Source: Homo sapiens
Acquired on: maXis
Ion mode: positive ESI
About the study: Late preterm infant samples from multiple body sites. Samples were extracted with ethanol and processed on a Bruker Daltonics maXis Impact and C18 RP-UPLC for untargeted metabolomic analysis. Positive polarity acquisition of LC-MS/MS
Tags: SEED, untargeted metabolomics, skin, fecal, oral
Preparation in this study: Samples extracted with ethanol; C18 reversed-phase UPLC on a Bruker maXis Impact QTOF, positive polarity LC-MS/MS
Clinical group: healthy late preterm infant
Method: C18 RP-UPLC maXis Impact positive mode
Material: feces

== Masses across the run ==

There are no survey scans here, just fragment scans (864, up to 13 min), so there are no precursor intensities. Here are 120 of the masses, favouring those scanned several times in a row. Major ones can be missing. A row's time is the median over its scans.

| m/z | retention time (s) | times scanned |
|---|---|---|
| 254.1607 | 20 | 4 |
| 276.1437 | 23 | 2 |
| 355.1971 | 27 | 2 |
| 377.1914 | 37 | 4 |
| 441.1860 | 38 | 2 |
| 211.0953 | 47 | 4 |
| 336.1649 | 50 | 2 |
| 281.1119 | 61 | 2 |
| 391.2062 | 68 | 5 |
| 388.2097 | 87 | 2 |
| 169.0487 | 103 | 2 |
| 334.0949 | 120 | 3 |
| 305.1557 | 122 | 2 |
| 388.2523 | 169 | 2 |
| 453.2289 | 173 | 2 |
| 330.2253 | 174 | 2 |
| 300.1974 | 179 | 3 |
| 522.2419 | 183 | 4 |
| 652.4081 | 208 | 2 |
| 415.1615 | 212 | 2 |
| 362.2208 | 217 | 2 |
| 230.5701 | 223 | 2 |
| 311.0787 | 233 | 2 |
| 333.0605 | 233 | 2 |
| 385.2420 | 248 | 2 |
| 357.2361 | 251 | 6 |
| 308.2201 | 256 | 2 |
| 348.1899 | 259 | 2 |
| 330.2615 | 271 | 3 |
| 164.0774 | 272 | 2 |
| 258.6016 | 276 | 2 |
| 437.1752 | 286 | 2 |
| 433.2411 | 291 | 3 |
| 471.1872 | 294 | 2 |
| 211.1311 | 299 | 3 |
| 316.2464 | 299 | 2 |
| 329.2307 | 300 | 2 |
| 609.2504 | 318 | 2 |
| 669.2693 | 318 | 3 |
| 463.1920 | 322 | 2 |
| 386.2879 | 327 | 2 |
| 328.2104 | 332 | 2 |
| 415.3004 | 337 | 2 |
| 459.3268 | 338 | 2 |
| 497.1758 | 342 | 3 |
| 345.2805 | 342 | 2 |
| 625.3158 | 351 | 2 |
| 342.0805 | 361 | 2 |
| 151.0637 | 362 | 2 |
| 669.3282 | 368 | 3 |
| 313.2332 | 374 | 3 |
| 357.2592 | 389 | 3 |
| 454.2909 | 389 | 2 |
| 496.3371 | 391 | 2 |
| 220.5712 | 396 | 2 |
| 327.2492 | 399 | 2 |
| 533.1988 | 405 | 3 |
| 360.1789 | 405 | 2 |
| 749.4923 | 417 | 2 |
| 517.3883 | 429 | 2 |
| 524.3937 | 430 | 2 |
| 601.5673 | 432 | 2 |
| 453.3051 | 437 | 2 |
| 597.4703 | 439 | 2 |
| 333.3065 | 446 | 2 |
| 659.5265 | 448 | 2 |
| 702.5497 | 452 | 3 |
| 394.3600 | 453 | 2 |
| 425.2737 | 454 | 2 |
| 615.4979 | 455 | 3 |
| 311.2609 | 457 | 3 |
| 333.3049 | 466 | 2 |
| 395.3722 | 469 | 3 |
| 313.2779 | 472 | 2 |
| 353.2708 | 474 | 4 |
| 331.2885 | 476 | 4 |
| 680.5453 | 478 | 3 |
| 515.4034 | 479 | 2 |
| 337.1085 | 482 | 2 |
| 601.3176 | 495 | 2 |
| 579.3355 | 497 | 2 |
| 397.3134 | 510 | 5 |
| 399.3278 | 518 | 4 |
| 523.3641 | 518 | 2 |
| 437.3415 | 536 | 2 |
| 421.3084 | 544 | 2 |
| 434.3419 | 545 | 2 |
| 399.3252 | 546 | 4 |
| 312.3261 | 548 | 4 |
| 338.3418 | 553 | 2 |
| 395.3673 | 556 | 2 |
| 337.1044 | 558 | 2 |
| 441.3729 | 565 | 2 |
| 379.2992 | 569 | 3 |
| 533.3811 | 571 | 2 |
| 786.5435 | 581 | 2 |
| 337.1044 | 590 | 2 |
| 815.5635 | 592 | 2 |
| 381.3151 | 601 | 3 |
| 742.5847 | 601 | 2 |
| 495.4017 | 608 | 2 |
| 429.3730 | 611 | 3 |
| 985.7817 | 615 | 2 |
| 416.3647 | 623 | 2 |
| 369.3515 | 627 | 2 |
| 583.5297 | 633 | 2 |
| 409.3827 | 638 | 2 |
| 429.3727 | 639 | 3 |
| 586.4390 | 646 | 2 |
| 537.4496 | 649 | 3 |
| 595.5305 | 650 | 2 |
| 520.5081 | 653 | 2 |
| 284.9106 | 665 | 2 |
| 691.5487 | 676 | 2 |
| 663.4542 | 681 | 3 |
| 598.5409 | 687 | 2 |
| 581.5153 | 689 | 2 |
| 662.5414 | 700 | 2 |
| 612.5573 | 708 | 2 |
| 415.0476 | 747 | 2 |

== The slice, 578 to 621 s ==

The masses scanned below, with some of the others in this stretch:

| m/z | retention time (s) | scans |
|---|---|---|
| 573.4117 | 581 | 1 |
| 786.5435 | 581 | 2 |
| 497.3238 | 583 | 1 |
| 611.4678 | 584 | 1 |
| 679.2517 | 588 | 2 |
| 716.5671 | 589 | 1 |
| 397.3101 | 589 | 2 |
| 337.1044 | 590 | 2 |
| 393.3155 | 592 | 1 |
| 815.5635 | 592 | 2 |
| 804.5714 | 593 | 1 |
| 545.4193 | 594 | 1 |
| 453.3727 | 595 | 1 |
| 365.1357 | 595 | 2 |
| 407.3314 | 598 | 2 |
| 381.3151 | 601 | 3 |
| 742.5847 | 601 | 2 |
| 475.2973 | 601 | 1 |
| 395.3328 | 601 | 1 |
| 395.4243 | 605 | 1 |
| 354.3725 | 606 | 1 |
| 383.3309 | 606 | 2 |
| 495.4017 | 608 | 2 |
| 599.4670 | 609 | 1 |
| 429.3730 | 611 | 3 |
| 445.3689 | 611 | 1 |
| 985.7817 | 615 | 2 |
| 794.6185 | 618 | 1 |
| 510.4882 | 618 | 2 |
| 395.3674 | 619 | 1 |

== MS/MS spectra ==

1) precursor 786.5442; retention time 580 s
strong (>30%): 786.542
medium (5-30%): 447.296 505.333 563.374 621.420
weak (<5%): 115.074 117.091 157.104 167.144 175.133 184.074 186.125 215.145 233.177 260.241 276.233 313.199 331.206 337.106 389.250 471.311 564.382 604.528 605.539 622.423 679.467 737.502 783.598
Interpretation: A weak lead: PC O-36:6, C44H78NO7P, [M+Na]+. This ion alone may not settle the call.
Annotated peaks:
115.074: C6H11O2+
117.091: C6H13O2+
167.144: C11H19O+
175.133: C9H19O3+
276.233: C18H30NO+
786.542: C44H78NNaO7P+ precursor

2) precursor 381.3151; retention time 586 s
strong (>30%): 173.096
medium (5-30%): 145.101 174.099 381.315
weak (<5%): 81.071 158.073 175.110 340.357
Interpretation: Ion formula probably C27H41O+.
Structure candidates for C27H40O [M+H]+, most likely first:
CC(C)CCCC(C)C1CCC2C3=C(CCC21C)C1(C)CCC(=O)C=C1C=C3 (in silico), p=14%
something else, p=86%
Annotated peaks:
145.101: C11H13+
173.096: C12H13O+
381.315: C27H41O+ precursor

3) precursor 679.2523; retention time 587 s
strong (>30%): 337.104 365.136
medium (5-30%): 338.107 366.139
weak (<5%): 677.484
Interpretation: Ranked ion formulas (unconfirmed): C31H44NaO15+ 0.09.

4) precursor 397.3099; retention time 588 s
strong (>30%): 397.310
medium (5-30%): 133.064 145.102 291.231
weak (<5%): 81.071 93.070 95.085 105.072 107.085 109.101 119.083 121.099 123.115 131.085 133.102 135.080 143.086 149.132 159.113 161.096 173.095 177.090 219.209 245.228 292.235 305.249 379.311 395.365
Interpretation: Ranked ion formulas (unconfirmed): C27H41O2+ 0.64. Under C27H41O2+: fragments: 305.249 C20H33O2+, 291.231 C19H31O2+, 245.228 C18H29+, 219.209 C16H27+, 177.090 C11H13O2+, 173.095 C12H13O+, 161.096 C11H13O+, 149.132 C11H17+, 145.102 C11H13+, 143.086 C11H11+, 135.080 C9H11O+, 133.102 C10H13+, 133.064 C9H9O+, 131.085 C10H11+, 123.115 C9H15+, 119.083 C9H11+, 109.101 C8H13+, 107.085 C8H11+, 95.085 C7H11+, 93.070 C7H9+, 81.071 C6H9+.

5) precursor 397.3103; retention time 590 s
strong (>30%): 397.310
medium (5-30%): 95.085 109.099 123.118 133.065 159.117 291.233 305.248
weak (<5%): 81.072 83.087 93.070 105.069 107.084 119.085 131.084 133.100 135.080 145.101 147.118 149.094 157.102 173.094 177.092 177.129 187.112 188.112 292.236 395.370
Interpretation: Ion formula probably C27H41O2+. The call may need more than this one scan.
Annotated peaks:
83.087: C6H11+
93.070: C7H9+
95.085: C7H11+
105.069: C8H9+
107.084: C8H11+
109.099: C8H13+
119.085: C9H11+
131.084: C10H11+
133.065: C9H9O+
133.100: C10H13+
135.080: C9H11O+
145.101: C11H13+
149.094: C10H13O+
157.102: C12H13+
159.117: C12H15+
173.094: C12H13O+
177.092: C11H13O2+
187.112: C13H15O+
291.233: C19H31O2+ loss of C8H10
305.248: C20H33O2+ loss of C7H8
397.310: C27H41O2+ precursor

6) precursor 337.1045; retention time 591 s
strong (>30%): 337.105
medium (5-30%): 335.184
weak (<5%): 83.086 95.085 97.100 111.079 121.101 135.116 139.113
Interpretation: Ion formula probably C18H18NaO5+. This scan alone may not settle the call.
Annotated peaks:
83.086: C6H11+
95.085: C7H11+
97.100: C7H13+
121.101: C9H13+
135.116: C10H15+
337.105: C18H18NaO5+ precursor

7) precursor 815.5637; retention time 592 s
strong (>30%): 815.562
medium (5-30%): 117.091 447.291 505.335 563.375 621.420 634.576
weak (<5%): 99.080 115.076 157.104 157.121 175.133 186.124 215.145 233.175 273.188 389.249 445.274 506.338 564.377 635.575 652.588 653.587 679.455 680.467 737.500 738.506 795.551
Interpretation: Neutral losses: HF to 795.551.

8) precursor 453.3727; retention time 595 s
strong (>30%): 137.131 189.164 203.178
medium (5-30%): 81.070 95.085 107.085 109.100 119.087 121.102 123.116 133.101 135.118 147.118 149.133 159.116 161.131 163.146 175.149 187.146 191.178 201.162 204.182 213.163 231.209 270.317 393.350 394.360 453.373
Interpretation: Composition C31H49O2+; not identified further.
Annotated peaks:
81.070: C6H9+
95.085: C7H11+
107.085: C8H11+
109.100: C8H13+
119.087: C9H11+
121.102: C9H13+
123.116: C9H15+
133.101: C10H13+
135.118: C10H15+
137.131: C10H17+
147.118: C11H15+
149.133: C11H17+
159.116: C12H15+
161.131: C12H17+
163.146: C12H19+
175.149: C13H19+
187.146: C14H19+
189.164: C14H21+
191.178: C14H23+
201.162: C15H21+
203.178: C15H23+
213.163: C16H21+
231.209: C17H27+
393.350: C29H45+ loss of C2H4O2
453.373: C31H49O2+ precursor

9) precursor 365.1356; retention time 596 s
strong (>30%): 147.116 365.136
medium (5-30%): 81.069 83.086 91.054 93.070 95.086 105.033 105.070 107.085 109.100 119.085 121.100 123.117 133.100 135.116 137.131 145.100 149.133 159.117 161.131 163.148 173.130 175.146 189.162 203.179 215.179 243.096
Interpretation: Ion formula probably C20H22NaO5+. This scan alone may not settle the call.
Annotated peaks:
81.069: C6H9+
83.086: C6H11+
91.054: C7H7+
93.070: C7H9+
95.086: C7H11+
105.033: C7H5O+
105.070: C8H9+
107.085: C8H11+
109.100: C8H13+
119.085: C9H11+
121.100: C9H13+
123.117: C9H15+
135.116: C10H15+
137.131: C10H17+
145.100: C11H13+
147.116: C11H15+
149.133: C11H17+
159.117: C12H15+
163.148: C12H19+
243.096: C13H16NaO3+ loss of C7H6O2
365.136: C20H22NaO5+ precursor

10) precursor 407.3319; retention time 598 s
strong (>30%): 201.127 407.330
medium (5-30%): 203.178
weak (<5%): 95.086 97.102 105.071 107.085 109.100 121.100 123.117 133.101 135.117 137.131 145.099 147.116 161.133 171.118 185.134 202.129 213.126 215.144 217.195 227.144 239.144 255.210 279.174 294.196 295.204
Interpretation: Ion formula probably C22H47O6+. The call may need more than this one scan.

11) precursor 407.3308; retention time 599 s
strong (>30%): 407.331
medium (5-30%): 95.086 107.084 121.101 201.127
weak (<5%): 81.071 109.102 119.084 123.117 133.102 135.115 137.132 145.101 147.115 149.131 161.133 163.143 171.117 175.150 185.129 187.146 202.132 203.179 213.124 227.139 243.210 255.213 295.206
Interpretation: By mass alone: 123.117 C9H15+, 121.101 C9H13+, 109.102 C8H13+, 95.086 C7H11+, 81.071 C6H9+.

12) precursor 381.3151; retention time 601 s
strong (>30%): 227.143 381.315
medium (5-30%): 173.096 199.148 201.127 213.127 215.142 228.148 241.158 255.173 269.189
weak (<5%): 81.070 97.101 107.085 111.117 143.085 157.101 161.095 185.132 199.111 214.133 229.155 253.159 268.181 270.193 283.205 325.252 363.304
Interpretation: Composition C27H41O+; not identified further.
Structure candidates, most likely first:
CC(C)CCCC(C)C1CCC2=C3C=CC4CC(=O)CCC4(C)C3=CCC21C as [M+H]+, p=22%
CC(C)CCCC(C)C1CCC2C3=C(CCC21C)C1(C)CCC(O)CC1=CC3=O as [M+H-H2O]+, p=4%
something else, p=74%
Annotated peaks:
81.070: C6H9+
97.101: C7H13+
107.085: C8H11+
111.117: C8H15+
143.085: C11H11+
157.101: C12H13+
161.095: C11H13O+
173.096: C12H13O+
185.132: C14H17+ loss of C13H24O
199.111: C14H15O+ loss of C13H26
199.148: C15H19+ loss of C12H22O
201.127: C14H17O+ loss of C13H24
213.127: C15H17O+ loss of C12H24
215.142: C15H19O+ loss of C12H22
227.143: C16H19O+ loss of C11H22
229.155: C16H21O+ loss of C11H20
241.158: C17H21O+ loss of C10H20
253.159: C18H21O+ loss of C9H20
255.173: C18H23O+ loss of C9H18
269.189: C19H25O+ loss of C8H16
283.205: C20H27O+ loss of C7H14
325.252: C23H33O+ loss of C4H8
363.304: C27H39+ loss of H2O
381.315: C27H41O+ precursor

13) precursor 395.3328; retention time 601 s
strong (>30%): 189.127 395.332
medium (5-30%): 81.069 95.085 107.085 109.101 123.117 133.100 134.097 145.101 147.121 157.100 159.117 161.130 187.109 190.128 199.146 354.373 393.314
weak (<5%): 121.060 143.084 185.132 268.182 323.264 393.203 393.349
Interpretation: Ion formula probably C28H43O+. The call may need more than this one scan.
Annotated peaks:
81.069: C6H9+
95.085: C7H11+
107.085: C8H11+
109.101: C8H13+
123.117: C9H15+
133.100: C10H13+
143.084: C11H11+
145.101: C11H13+
157.100: C12H13+
159.117: C12H15+
161.130: C12H17+
185.132: C14H17+
187.109: C13H15O+
189.127: C13H17O+
199.146: C15H19+ loss of C13H24O
395.332: C28H43O+ precursor

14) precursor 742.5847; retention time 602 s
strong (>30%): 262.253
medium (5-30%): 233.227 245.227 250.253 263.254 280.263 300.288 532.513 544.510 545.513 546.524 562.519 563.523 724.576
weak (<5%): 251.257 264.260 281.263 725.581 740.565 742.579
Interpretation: Likely formula C42H79NO9 ([M+H]+, ion C42H80NO9+).
Annotated peaks:
233.227: C17H29+
245.227: C18H29+
250.253: C17H32N+
262.253: C18H32N+
280.263: C18H34NO+
300.288: C18H38NO2+
544.510: C36H66NO2+ loss of C6H14O7
546.524: C36H68NO2+ loss of C6H12O7
562.519: C36H68NO3+ loss of C6H12O6
724.576: C42H78NO8+ loss of H2O
742.579: C42H80NO9+ precursor

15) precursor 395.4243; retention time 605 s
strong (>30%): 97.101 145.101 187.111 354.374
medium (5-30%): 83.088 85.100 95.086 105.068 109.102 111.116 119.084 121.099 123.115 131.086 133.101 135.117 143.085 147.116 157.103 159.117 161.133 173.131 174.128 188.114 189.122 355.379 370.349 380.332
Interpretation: By mass alone: 111.116 C8H15+, 109.102 C8H13+, 97.101 C7H13+, 95.086 C7H11+, 85.100 C6H13+.

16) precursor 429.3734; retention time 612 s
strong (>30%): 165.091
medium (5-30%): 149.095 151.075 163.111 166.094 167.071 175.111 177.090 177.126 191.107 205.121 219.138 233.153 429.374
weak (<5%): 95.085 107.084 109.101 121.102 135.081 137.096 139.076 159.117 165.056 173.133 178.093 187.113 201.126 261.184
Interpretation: Composition C29H49O2+; not identified further. Class: Prenol lipids. This scan alone may not settle the call.
Annotated peaks:
95.085: C7H11+
109.101: C8H13+
121.102: C9H13+
137.096: C9H13O+
139.076: C8H11O2+
149.095: C10H13O+
151.075: C9H11O2+
159.117: C12H15+
163.111: C11H15O+
165.091: C10H13O2+
175.111: C12H15O+
177.090: C11H13O2+
177.126: C12H17O+
191.107: C12H15O2+
205.121: C13H17O2+
219.138: C14H19O2+
233.153: C15H21O2+ loss of C14H28
429.374: C29H49O2+ precursor

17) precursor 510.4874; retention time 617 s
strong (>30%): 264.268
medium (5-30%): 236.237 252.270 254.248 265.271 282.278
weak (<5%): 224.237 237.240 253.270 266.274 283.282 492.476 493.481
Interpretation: Fragments are those of a ceramide. Mass fits Cer 18:1;O2/14:0, C32H63NO3, as [M+H]+. Double-bond positions are not determined.
Annotated peaks:
236.237: C16H30N+
254.248: C16H32NO+
264.268: C18H34N+
282.278: C18H36NO+

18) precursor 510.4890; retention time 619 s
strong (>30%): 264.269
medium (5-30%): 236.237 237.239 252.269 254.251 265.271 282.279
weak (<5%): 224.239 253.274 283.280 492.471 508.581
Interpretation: A weak lead: Cer 32:1;O2, C32H63NO3, [M+H]+.
Annotated peaks:
236.237: C16H30N+
252.269: C17H34N+
264.269: C18H34N+
282.279: C18H36NO+

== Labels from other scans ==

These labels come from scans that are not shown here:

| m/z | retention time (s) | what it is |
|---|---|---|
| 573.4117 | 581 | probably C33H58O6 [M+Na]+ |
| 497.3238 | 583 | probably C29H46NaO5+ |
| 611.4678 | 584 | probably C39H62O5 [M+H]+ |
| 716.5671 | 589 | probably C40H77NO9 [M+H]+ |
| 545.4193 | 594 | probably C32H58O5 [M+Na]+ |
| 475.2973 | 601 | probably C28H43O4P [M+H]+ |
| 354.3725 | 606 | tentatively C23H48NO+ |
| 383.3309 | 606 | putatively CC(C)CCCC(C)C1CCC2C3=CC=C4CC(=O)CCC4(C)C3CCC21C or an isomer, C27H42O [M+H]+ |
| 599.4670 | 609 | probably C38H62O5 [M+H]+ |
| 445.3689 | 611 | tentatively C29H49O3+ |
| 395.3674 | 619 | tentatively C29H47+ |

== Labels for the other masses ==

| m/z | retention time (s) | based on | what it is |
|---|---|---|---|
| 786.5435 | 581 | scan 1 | tentatively PC O-36:6, C44H78NO7P [M+Na]+ |
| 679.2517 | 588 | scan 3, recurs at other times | unknown (perhaps background, or a peak's tail) |
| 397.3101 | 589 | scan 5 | tentatively C27H41O2+ |
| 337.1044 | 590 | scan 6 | tentatively C18H18NaO5+ |
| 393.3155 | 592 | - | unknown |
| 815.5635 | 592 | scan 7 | unknown |
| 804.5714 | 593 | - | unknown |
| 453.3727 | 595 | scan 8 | C31H49O2+ |
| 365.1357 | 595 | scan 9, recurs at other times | tentatively C20H22NaO5+ (perhaps background, or a peak's tail) |
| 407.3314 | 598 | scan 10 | tentatively C22H47O6+ |
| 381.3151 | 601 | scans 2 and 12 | tentatively C27H41O+ |
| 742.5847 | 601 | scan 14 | probably C42H79NO9 [M+H]+ |
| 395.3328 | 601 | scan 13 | tentatively C28H43O+ |
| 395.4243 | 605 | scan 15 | unknown |
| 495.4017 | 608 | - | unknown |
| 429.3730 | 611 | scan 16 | probably C29H49O2+ |
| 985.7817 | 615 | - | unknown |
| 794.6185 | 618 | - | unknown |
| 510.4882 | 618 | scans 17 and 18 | Cer 18:1;O2/14:0, C32H63NO3 [M+H]+ |